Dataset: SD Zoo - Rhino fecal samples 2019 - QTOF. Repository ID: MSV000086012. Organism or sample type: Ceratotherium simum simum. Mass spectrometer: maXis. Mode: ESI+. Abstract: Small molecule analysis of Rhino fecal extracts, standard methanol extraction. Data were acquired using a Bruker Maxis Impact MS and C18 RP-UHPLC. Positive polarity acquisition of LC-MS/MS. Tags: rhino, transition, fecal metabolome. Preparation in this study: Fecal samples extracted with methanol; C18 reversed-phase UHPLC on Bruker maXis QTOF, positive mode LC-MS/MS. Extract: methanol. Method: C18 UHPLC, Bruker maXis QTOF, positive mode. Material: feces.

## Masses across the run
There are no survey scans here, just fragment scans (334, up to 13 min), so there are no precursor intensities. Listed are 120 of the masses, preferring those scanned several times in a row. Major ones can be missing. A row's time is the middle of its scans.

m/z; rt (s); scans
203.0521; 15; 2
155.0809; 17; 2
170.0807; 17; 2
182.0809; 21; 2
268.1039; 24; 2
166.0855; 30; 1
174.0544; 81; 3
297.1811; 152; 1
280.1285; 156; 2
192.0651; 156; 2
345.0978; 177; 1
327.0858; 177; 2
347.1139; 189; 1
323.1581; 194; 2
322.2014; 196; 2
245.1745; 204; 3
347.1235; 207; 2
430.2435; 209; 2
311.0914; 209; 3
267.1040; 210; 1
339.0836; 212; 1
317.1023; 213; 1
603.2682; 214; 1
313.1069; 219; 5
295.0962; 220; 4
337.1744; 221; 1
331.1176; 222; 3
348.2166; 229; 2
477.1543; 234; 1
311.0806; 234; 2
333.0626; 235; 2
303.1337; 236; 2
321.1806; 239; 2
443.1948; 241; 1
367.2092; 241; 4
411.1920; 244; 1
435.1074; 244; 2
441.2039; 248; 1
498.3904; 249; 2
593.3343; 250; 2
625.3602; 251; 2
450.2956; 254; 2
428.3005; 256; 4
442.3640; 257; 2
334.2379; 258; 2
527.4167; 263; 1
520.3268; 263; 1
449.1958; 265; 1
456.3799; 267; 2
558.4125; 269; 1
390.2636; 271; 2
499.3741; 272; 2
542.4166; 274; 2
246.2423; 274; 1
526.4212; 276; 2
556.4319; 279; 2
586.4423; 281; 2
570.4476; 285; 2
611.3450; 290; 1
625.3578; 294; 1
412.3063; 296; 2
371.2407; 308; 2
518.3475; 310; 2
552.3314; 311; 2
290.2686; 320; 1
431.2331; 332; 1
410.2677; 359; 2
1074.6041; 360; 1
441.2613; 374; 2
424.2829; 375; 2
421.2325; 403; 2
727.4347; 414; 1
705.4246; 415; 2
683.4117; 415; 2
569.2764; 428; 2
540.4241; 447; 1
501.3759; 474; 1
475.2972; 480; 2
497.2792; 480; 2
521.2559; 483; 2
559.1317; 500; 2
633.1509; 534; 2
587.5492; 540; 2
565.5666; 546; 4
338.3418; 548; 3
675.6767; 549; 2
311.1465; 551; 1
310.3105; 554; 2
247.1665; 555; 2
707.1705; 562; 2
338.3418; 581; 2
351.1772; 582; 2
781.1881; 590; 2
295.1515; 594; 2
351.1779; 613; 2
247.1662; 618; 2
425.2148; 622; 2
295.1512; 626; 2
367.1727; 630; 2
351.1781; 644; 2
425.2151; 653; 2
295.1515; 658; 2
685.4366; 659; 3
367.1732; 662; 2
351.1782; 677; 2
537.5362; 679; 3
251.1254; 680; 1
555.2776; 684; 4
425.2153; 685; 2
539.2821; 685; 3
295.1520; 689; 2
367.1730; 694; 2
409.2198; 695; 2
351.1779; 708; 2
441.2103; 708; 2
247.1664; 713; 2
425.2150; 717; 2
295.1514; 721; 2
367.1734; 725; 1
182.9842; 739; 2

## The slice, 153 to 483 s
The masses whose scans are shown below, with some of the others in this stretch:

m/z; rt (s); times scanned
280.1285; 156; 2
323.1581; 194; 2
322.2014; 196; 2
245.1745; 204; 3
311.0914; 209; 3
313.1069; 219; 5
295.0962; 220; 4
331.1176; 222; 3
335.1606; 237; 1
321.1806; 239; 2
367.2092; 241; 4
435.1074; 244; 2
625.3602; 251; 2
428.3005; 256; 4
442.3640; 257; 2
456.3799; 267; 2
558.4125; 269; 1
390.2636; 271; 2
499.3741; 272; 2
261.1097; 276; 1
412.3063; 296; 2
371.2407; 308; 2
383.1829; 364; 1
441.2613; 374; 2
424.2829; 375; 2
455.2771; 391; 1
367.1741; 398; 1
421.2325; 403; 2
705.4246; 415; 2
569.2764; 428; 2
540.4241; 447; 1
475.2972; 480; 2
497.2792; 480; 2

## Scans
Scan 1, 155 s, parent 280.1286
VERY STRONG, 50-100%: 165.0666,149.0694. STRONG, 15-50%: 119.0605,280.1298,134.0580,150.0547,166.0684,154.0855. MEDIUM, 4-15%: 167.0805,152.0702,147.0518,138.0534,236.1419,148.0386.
Ion formula C13H18N3O4+; adduct and structure open.
Candidates for C13H17N3O4 [M+H]+, with the chance of each: Cc1ncc(CO)c(C=NN2CCCC2C(=O)O)c1O (in silico) (0.12) | none of these (0.88)
Peak assignments: 119.0605 = C7H7N2+ loss of C6H11NO4 | 134.0580 = C8H8NO+ loss of C5H10N2O3 | 138.0534 = C7H8NO2+ loss of C6H10N2O2 | 148.0386 = C8H6NO2+ loss of C5H12N2O2 | 149.0694 = C8H9N2O+ loss of C5H9NO3 | 150.0547 = C8H8NO2+ loss of C5H10N2O2 | 152.0702 = C8H10NO2+ loss of C5H8N2O2 | 154.0855 = C8H12NO2+ loss of C5H6N2O2 | 167.0805 = C8H11N2O2+ loss of C5H7NO2 | 280.1298 = precursor

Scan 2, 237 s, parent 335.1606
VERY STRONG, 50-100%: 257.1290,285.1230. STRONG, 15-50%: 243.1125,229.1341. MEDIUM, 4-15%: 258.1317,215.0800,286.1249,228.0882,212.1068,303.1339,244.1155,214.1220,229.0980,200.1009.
Ion C17H23N2O5+, likely [M+H]+ of C17H22N2O5; structure open.

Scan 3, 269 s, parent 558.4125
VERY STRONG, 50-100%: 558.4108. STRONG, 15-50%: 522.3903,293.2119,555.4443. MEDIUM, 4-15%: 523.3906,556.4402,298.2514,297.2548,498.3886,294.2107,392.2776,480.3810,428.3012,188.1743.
Neutral losses: 2 H2O to 522.3903, C2H4O2 to 498.3886.

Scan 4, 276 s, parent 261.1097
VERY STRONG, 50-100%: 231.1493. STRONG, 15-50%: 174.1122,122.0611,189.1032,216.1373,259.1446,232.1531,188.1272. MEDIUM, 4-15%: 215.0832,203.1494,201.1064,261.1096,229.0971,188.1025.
No annotation.

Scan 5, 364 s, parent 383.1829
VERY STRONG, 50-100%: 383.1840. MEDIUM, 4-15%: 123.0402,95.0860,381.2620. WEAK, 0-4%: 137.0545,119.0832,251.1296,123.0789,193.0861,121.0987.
Ion formula probably C21H28NaO5+.
Peak assignments: 95.0860 = C7H11+ | 123.0402 = C5H8NaO2+ | 123.0789 = C8H11O+ | 193.0861 = C11H13O3+ loss of C10H15NaO2 | 383.1840 = precursor

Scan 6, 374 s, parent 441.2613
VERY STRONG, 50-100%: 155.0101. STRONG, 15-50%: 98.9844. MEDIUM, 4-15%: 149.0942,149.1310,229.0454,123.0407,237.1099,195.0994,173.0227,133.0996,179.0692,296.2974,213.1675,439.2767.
A weak lead: LPG O-14:1, C20H41O8P, [M+H]+.
Peak assignments: 98.9844 = H4O4P+ | 133.0996 = C10H13+ | 149.0942 = C10H13O+ | 149.1310 = C11H17+ | 155.0101 = C3H8O5P+ | 179.0692 = C10H11O3+ | 195.0994 = C11H15O3+ | 229.0454 = C6H14O7P+ | 237.1099 = C13H17O4+

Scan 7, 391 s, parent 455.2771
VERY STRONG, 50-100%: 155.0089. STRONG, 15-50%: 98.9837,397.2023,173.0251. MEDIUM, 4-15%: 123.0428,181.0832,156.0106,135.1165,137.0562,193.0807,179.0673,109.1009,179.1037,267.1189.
Ion formula probably C21H44O8P+. Class: Glycerophospholipids. A better scan would help confirm this.
Peak assignments: 98.9837 = H4O4P+ | 109.1009 = C8H13+ | 123.0428 = C7H7O2+ | 135.1165 = C10H15+ | 155.0089 = C3H8O5P+

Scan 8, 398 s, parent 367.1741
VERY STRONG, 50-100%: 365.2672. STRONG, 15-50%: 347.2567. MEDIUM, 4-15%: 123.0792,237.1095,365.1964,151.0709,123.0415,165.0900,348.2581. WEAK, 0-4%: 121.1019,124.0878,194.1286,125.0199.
Ion formula probably C17H28NaO7+. The call may need more than this one scan. Much of the strong signal is not assigned to this ion.

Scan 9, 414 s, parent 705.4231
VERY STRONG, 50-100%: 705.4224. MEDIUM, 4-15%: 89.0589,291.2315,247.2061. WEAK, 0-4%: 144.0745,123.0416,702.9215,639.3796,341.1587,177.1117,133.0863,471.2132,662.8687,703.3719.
Ion formula probably C32H65O16+. A better scan would help confirm this.
Peak assignments: 89.0589 = C4H9O2+ | 133.0863 = C6H13O3+ | 177.1117 = C8H17O4+ | 247.2061 = C17H27O+ | 291.2315 = C19H31O2+ | 341.1587 = C17H25O7+ | 705.4224 = precursor

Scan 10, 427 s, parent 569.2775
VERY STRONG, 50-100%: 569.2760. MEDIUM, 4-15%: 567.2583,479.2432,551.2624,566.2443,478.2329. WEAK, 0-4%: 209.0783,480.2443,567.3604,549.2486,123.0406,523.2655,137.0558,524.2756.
Ion formula probably C33H37N4O5+. A better scan would help confirm this.
Peak assignments: 137.0558 = C3H9N2O4+ | 479.2432 = C30H31N4O2+ loss of C3H6O3 | 523.2655 = C32H35N4O3+ loss of CH2O2 | 551.2624 = C33H35N4O4+ loss of H2O | 569.2760 = precursor

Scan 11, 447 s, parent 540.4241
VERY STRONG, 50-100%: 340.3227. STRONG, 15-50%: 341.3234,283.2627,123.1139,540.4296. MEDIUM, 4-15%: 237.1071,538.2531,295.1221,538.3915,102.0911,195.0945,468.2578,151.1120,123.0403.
Ion formula probably C31H58NO6+.

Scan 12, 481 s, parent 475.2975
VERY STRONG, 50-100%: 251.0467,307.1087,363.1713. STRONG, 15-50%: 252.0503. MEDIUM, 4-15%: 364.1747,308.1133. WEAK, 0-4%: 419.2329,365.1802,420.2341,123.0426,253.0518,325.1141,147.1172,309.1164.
Ion C28H44O4P+, likely [M+H]+ of C28H43O4P; structure open. Class: Organic phosphoric acids and derivatives.
Peak assignments: 307.1087 = C16H20O4P+ loss of C12H24 | 363.1713 = C20H28O4P+ loss of C8H16

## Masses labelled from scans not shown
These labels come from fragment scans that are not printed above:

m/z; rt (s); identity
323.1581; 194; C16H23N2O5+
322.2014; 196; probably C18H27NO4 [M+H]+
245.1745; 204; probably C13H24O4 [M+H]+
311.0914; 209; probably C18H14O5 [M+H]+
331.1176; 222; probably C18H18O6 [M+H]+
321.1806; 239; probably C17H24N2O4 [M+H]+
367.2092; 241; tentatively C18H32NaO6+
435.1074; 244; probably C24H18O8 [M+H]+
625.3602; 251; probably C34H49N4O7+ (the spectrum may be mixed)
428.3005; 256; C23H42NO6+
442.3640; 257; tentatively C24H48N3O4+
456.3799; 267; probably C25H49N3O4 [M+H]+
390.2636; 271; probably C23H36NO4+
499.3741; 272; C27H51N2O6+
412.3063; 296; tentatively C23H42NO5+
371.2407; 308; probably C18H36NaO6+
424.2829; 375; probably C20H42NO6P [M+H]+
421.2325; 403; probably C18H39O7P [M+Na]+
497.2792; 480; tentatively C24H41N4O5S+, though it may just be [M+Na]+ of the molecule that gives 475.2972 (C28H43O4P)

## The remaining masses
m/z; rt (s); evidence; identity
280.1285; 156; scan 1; C13H18N3O4+
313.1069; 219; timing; probably [M+H-H2O]+ of the molecule that gives 331.1176 (C18H18O6)
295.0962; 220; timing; probably [M+H-2H2O]+ of the molecule that gives 331.1176 (C18H18O6)
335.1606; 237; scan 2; probably C17H22N2O5 [M+H]+
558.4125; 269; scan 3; unlabelled
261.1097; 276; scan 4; unlabelled
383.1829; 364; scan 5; tentatively C21H28NaO5+
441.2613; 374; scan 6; tentatively LPG O-14:1, C20H41O8P [M+H]+
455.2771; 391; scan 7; tentatively C21H44O8P+
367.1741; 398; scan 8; tentatively C17H28NaO7+ (the spectrum may be mixed)
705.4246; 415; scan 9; tentatively C32H65O16+
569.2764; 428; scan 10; tentatively C33H37N4O5+
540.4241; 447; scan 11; tentatively C31H58NO6+
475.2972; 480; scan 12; probably C28H43O4P [M+H]+

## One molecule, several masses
- At 222 s, 3 masses probably come from one molecule, C18H18O6: 331.1176 [M+H]+, 313.1069 [M+H-H2O]+ and 295.0962 [M+H-2H2O]+.